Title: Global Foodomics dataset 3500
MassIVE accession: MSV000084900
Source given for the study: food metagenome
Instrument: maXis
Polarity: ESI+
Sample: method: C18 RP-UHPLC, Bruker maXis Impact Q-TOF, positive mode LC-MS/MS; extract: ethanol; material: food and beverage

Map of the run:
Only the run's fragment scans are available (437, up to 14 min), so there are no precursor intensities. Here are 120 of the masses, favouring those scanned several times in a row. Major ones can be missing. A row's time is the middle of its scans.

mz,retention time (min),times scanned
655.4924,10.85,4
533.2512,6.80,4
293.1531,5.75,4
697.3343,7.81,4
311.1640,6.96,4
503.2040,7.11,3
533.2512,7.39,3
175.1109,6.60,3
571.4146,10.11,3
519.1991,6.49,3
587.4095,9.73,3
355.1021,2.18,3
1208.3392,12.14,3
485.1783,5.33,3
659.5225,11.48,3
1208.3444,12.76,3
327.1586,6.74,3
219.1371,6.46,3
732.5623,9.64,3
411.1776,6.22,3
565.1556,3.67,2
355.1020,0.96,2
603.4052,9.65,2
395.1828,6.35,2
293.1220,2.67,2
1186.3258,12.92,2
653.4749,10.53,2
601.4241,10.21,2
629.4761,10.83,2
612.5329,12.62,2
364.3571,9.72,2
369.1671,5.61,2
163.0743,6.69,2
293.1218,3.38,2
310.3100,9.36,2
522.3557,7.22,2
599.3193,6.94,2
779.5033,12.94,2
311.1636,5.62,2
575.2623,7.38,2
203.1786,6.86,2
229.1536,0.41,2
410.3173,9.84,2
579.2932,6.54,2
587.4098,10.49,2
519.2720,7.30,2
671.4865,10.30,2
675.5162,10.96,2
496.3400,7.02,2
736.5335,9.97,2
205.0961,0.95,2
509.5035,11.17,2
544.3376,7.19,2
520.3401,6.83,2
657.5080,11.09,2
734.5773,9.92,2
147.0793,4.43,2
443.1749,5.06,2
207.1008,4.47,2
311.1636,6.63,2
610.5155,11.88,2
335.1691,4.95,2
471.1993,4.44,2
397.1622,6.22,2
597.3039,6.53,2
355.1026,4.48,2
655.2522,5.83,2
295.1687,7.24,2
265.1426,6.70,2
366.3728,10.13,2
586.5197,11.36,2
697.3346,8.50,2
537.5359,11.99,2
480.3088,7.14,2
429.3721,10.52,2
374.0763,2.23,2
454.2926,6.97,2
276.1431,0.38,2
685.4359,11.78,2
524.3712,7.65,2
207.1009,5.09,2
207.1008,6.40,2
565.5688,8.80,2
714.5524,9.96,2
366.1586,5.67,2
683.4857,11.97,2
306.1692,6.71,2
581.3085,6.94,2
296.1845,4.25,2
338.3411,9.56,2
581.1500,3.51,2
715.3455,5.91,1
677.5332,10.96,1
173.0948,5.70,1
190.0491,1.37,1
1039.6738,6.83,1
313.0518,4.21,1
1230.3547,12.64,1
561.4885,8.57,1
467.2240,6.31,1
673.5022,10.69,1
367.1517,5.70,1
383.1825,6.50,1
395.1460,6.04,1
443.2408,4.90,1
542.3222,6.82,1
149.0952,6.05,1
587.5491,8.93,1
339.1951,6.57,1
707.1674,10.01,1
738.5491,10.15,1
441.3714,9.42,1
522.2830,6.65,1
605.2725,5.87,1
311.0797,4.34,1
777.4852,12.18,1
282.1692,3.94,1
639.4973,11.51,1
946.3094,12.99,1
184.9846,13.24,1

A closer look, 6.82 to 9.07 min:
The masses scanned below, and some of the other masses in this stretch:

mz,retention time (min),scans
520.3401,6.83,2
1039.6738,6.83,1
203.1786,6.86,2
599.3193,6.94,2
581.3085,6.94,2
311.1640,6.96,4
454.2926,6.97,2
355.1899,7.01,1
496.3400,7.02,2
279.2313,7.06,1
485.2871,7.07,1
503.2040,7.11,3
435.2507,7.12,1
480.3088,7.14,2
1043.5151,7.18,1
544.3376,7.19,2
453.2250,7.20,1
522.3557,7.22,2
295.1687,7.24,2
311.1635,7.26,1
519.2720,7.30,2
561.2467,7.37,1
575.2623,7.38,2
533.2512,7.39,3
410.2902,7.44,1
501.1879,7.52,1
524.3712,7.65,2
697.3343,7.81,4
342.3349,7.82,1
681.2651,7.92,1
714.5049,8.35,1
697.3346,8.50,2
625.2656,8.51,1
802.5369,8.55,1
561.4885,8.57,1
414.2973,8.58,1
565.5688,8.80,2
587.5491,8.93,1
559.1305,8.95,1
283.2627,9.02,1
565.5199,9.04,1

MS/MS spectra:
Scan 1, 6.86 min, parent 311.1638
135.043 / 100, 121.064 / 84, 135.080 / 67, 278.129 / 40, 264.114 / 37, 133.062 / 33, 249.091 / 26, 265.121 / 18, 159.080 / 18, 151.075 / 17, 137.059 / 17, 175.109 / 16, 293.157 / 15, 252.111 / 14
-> Composition C20H23O3+; not identified further.
Annotated peaks:
  121.064: C8H9O+
  133.062: C9H9O+
  135.043: C8H7O2+
  135.080: C9H11O+
  137.059: C8H9O2+
  151.075: C9H11O2+
  159.080: C11H11O+
  175.109: C12H15O+
  249.091: C17H13O2+

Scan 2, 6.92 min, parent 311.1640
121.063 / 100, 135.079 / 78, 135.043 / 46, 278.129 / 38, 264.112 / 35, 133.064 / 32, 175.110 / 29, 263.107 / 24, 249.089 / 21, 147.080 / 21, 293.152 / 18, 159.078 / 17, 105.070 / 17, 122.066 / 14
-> Composition C20H23O3+; not identified further.
Annotated peaks:
  105.070: C8H9+
  121.063: C8H9O+
  133.064: C9H9O+
  135.043: C8H7O2+
  135.079: C9H11O+
  147.080: C10H11O+
  159.078: C11H11O+
  175.110: C12H15O+
  249.089: C17H13O2+
  263.107: C18H15O2+
  293.152: C20H21O2+ (H2O lost)

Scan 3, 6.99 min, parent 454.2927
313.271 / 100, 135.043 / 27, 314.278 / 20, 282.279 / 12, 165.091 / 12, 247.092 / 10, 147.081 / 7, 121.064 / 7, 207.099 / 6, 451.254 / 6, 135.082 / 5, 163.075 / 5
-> lysophosphatidylethanolamine; LPE 16:0; C21H44NO7P; [M+H]+. Branching and the place of the chain on the backbone are not determined.
Annotated peaks:
  121.064: C8H9O+
  135.043: C8H7O2+
  147.081: C10H11O+
  163.075: C10H11O2+
  165.091: C10H13O2+
  207.099: C12H15O3+
  282.279: C18H36NO+
  313.271: C19H37O3+

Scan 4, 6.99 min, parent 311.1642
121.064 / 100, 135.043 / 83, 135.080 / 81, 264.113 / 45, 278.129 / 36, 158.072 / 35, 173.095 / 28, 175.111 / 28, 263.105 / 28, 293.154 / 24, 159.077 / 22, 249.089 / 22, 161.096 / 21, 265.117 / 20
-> Composition C20H23O3+; not identified further.
Annotated peaks:
  121.064: C8H9O+
  135.043: C8H7O2+
  135.080: C9H11O+
  161.096: C11H13O+
  173.095: C12H13O+
  175.111: C12H15O+
  249.089: C17H13O2+
  263.105: C18H15O2+
  293.154: C20H21O2+ (H2O lost)

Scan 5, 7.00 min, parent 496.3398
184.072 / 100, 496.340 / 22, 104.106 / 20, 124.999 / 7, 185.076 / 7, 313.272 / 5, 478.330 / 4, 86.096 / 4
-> Fragments are those of a lysophosphatidylcholine. Mass fits LPC 16:0, C24H50NO7P, as [M+H]+. Branching and the place of the chain on the backbone are not determined.
Annotated peaks:
  104.106: C5H14NO+
  124.999: C2H6O4P+
  313.272: C19H37O3+
  478.330: C24H49NO6P+ (H2O lost)
  496.340: precursor

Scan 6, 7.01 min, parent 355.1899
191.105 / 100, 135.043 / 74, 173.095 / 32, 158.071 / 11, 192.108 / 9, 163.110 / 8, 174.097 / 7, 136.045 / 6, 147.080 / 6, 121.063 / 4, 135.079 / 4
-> C22H27O4+; most likely C22H26O4 as [M+H]+. No structure assigned.
Annotated peaks:
  121.063: C8H9O+
  135.043: C8H7O2+
  147.080: C10H11O+
  163.110: C11H15O+
  173.095: C12H13O+
  191.105: C12H15O2+
Candidates for C22H26O4 [M+H]+, with the chance of each:
  COc1ccc(C(=O)C(C)C(C)C(C)C(=O)c2ccc(OC)cc2)cc1 (in silico) (0.10)
  COc1ccccc1C(=O)C(C)CCOc1cccc(C(=O)C(C)C)c1 (0.03)
  other (0.87)

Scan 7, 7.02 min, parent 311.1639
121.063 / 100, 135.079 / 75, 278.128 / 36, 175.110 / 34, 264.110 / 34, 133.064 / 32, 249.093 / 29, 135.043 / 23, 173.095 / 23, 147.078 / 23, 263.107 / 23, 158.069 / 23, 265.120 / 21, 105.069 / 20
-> Composition C20H23O3+; not identified further.
Annotated peaks:
  105.069: C8H9+
  121.063: C8H9O+
  133.064: C9H9O+
  135.043: C8H7O2+
  135.079: C9H11O+
  147.078: C10H11O+
  173.095: C12H13O+
  175.110: C12H15O+
  263.107: C18H15O2+
  265.120: C18H17O2+ (C2H6O lost)

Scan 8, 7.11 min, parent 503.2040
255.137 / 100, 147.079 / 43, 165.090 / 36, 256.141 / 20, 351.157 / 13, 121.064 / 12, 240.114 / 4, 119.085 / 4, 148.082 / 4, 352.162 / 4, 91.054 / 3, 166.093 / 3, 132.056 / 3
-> Formula candidates: C28H32NaO7+, score 0.12.

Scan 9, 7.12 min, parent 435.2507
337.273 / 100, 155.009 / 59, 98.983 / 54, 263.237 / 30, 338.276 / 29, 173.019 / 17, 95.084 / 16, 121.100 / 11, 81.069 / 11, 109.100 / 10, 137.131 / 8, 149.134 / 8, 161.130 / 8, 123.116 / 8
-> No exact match. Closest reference: LPA 18:1 ([M+H]+ 437.2663), shifted by -2.0157 (-H2). Ion C21H40O7P+, neutral C21H39O7P. Probably two fewer hydrogens (one more ring or double bond); the site is not known. The scaffold is a hypothesis.
Annotated peaks:
  81.069: C6H9+
  95.084: C7H11+
  98.983: H4O4P+
  109.100: C8H13+
  121.100: C9H13+
  123.116: C9H15+
  137.131: C10H17+
  155.009: C3H8O5P+
  161.130: C12H17+
  173.019: C3H10O6P+
  263.237: C18H31O+
  337.273: C21H37O3+ (H3PO4 lost)

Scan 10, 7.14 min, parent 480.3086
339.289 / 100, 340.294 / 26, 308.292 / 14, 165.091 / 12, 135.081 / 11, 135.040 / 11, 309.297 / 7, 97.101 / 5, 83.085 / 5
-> LPE 18:1, C23H46NO7P, [M+H]+; lysophosphatidylethanolamine by its class-specific fragments.
Annotated peaks:
  83.085: C6H11+
  97.101: C7H13+
  135.081: C9H11O+
  165.091: C10H13O2+
  308.292: C20H38NO+
  339.289: C21H39O3+

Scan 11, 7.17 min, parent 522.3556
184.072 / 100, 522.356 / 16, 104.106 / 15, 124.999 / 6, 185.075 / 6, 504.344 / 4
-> Fragments are those of a lysophosphatidylcholine. Mass fits LPC 18:1, C26H52NO7P, as [M+H]+. Double-bond position and branching are not determined.
Annotated peaks:
  104.106: C5H14NO+
  124.999: C2H6O4P+
  522.356: precursor

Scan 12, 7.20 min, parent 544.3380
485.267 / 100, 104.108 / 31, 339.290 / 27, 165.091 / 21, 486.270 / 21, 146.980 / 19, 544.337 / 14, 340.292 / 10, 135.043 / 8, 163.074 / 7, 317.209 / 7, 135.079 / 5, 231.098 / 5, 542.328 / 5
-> Comes out with scan 11, and together they fit one molecule, C26H52NO7P, as [M+H]+ there and [M+Na]+ here. The ion is then C26H52NNaO7P+.

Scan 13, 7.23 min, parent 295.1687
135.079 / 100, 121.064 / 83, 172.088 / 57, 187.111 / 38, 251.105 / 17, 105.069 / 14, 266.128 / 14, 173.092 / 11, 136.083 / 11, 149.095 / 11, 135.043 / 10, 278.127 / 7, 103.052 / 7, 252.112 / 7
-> Composition C20H23O2+; not identified further.
Annotated peaks:
  103.052: C8H7+
  105.069: C8H9+
  121.064: C8H9O+
  135.043: C8H7O2+
  135.079: C9H11O+
  149.095: C10H13O+
  187.111: C13H15O+
  251.105: C17H15O2+ (C3H8 lost)

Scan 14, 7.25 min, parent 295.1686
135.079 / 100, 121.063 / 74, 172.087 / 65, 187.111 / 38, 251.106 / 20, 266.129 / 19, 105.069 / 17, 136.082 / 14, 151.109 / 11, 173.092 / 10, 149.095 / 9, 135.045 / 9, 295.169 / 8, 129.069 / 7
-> Composition C20H23O2+; not identified further.
Annotated peaks:
  105.069: C8H9+
  121.063: C8H9O+
  129.069: C10H9+
  135.045: C8H7O2+
  135.079: C9H11O+
  149.095: C10H13O+
  151.109: C10H15O+
  187.111: C13H15O+
  251.106: C17H15O2+ (C3H8 lost)
  295.169: precursor

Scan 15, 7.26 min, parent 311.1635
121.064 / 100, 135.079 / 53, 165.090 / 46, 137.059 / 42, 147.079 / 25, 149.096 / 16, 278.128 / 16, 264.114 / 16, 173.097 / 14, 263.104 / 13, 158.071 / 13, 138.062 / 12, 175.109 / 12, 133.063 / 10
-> Composition C20H23O3+; not identified further.
Annotated peaks:
  121.064: C8H9O+
  133.063: C9H9O+
  135.079: C9H11O+
  137.059: C8H9O2+
  147.079: C10H11O+
  149.096: C10H13O+
  165.090: C10H13O2+
  173.097: C12H13O+
  175.109: C12H15O+
  263.104: C18H15O2+

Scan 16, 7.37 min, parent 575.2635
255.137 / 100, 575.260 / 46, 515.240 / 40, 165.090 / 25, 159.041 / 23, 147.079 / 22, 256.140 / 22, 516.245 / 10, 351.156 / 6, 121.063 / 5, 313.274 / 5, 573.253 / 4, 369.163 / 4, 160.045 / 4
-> Neutral losses: C2H4O2 to 515.240.

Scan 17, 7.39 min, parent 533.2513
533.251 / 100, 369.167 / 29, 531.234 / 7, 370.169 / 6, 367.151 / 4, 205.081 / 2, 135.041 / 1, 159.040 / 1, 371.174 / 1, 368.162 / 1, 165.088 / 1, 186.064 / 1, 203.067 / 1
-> Formula candidates: C30H38NaO7+, score 0.22.

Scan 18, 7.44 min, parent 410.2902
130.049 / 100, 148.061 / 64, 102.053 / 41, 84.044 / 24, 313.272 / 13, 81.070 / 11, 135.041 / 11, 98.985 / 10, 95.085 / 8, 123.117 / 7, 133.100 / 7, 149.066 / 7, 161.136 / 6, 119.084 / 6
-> C23H40NO5+; most likely C23H39NO5 as [M+H]+. No structure assigned.
Annotated peaks:
  81.070: C6H9+
  84.044: C4H6NO+
  95.085: C7H11+
  102.053: C4H8NO2+
  119.084: C9H11+
  123.117: C9H15+
  130.049: C5H8NO3+
  133.100: C10H13+
  148.061: C5H10NO4+
  313.272: C19H37O3+ (C4H3NO2 lost)

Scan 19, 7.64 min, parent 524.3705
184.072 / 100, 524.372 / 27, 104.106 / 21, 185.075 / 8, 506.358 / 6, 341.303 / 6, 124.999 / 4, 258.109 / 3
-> Level 3: LPC 18:0 | C26H54NO7P | [M+H]+. Branching and the place of the chain on the backbone are not determined.
Annotated peaks:
  104.106: C5H14NO+
  124.999: C2H6O4P+
  184.072: C5H15NO4P+
  341.303: C21H41O3+
  506.358: C26H53NO6P+ (H2O lost)
  524.372: precursor

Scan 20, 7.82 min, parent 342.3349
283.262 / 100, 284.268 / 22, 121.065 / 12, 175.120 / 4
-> Ion formula probably C21H44NO2+.
Annotated peaks:
  283.262: C18H35O2+ (C3H9N lost)

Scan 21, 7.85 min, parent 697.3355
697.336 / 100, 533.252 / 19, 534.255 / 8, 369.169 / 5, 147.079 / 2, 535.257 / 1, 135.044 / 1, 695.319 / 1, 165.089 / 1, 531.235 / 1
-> Formula candidates: C42H49O9+, score 0.12.

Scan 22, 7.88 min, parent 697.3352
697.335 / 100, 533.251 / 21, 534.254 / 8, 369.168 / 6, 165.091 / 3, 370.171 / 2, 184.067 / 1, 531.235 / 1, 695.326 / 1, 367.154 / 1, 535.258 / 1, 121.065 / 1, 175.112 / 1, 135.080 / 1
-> Not annotated.

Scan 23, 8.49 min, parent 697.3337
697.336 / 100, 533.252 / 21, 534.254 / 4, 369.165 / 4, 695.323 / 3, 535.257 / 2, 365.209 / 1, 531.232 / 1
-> Formula candidates: C42H49O9+, score 0.11.

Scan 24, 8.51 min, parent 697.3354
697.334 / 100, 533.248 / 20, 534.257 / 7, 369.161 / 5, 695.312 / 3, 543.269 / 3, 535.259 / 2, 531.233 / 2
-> Formula candidates: C42H49O9+, score 0.10.

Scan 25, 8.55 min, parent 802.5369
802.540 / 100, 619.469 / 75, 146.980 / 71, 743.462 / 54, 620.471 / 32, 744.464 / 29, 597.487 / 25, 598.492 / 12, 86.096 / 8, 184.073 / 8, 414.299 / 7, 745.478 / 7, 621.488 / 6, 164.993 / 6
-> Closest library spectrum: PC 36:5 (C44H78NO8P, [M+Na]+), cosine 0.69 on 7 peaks; too weak to name it. Neutral losses: C3H9N to 743.462. Fragments with one fitting formula: 86.096 C5H12N+.

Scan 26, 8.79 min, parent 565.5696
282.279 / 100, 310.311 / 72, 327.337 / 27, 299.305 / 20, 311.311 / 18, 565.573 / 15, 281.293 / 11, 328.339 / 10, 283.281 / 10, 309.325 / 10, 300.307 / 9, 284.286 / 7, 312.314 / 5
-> Tentatively N-[2-(hexadecanoylamino)ethyl]octadecanamide, CCCCCCCCCCCCCCCCCC(=O)NCCNC(=O)CCCCCCCCCCCCCCC or a related isomer (C36H72N2O2, [M+H]+).
Annotated peaks:
  281.293: C18H37N2+
  282.279: C18H36NO+
  299.305: C18H39N2O+
  309.325: C20H41N2+
  310.311: C20H40NO+
  327.337: C20H43N2O+
Candidates for C36H72N2O2 [M+H]+, with the chance of each:
  N-[2-(hexadecanoylamino)ethyl]octadecanamide, CCCCCCCCCCCCCCCCCC(=O)NCCNC(=O)CCCCCCCCCCCCCCC (0.43)
  other (0.57)

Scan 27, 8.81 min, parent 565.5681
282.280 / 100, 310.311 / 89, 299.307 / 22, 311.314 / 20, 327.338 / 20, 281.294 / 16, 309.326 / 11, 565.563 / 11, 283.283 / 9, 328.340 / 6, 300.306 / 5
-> Tentatively N-[2-(hexadecanoylamino)ethyl]octadecanamide, CCCCCCCCCCCCCCCCCC(=O)NCCNC(=O)CCCCCCCCCCCCCCC or a related isomer (C36H72N2O2, [M+H]+).
Annotated peaks:
  281.294: C18H37N2+
  282.280: C18H36NO+
  309.326: C20H41N2+
  310.311: C20H40NO+
  327.338: C20H43N2O+
  565.563: precursor
Candidates for C36H72N2O2 [M+H]+, with the chance of each:
  N-[2-(hexadecanoylamino)ethyl]octadecanamide, CCCCCCCCCCCCCCCCCC(=O)NCCNC(=O)CCCCCCCCCCCCCCC (0.43)
  other (0.57)

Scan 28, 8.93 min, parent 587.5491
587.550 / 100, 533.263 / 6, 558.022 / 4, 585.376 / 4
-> Composition C36H72N2NaO2+; not identified further. Another ion of the same compound would help confirm this.

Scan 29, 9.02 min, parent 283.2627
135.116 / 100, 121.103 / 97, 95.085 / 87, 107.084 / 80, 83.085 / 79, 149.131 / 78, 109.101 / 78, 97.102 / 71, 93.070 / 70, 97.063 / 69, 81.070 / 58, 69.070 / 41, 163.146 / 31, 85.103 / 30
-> C18H35O2+; most likely C18H34O2 as [M+H]+. No structure assigned.
Annotated peaks:
  69.070: C5H9+
  81.070: C6H9+
  83.085: C6H11+
  93.070: C7H9+
  95.085: C7H11+
  97.063: C6H9O+
  97.102: C7H13+
  107.084: C8H11+
  109.101: C8H13+
  135.116: C10H15+
  149.131: C11H17+

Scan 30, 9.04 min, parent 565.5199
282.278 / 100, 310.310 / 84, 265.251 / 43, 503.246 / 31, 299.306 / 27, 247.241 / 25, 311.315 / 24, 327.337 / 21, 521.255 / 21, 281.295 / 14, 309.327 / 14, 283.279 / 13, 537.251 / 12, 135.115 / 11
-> Ion formula probably C36H69O4+. Some main peaks are unassigned, so the spectrum may be mixed.

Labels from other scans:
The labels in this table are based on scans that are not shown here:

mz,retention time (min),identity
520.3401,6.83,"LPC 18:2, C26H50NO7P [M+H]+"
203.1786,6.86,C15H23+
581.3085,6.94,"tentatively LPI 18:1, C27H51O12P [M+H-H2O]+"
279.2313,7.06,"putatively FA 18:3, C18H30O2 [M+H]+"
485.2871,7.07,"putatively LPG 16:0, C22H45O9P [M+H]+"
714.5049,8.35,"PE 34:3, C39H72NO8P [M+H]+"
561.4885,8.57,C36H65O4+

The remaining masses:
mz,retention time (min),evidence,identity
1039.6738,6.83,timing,probably [2M+H]+ of the molecule that gives 520.3401 (LPC 18:2)
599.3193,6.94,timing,probably [M+H]+ of the molecule that gives 581.3085 (tentatively LPI 18:1)
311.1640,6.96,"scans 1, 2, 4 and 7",C20H23O3+
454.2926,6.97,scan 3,"LPE 16:0, C21H44NO7P [M+H]+"
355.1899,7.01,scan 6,probably C22H26O4 [M+H]+
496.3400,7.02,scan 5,"LPC 16:0, C24H50NO7P [M+H]+"
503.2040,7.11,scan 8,no label
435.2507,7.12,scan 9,probably C21H39O7P [M+H]+
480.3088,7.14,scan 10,"LPE 18:1, C23H46NO7P [M+H]+"
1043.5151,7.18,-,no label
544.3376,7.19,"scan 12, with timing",probably [M+Na]+ of the molecule that gives 522.3557 (LPC 18:1)
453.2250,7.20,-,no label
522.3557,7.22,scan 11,"LPC 18:1, C26H52NO7P [M+H]+"
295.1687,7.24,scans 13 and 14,C20H23O2+
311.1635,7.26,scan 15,C20H23O3+
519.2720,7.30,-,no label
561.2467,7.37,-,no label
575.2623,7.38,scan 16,no label
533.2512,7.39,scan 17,no label
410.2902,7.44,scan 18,probably C23H39NO5 [M+H]+
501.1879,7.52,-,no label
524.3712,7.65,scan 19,"LPC 18:0, C26H54NO7P [M+H]+"
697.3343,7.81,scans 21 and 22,no label
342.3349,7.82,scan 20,tentatively C21H44NO2+
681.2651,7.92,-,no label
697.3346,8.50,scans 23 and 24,no label
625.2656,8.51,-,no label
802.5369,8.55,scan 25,no label
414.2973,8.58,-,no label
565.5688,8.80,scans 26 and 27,"tentatively N-[2-(hexadecanoylamino)ethyl]octadecanamide or an isomer, C36H72N2O2 [M+H]+, usually a lab contaminant"
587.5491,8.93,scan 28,probably C36H72N2NaO2+
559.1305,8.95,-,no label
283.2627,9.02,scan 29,probably C18H34O2 [M+H]+
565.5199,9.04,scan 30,tentatively C36H69O4+ (the spectrum may be mixed)

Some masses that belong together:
- At 6.83 min, 2 masses probably come from one molecule, LPC 18:2 (C26H50NO7P): 520.3401 [M+H]+ and 1039.6738 [2M+H]+.
- At 6.94 min, 2 masses probably come from one molecule, tentatively LPI 18:1 (C27H51O12P): 581.3085 [M+H-H2O]+ and 599.3193 [M+H]+.
- At 7.22 min, 2 masses probably come from one molecule, LPC 18:1 (C26H52NO7P): 522.3557 [M+H]+ and 544.3376 [M+Na]+.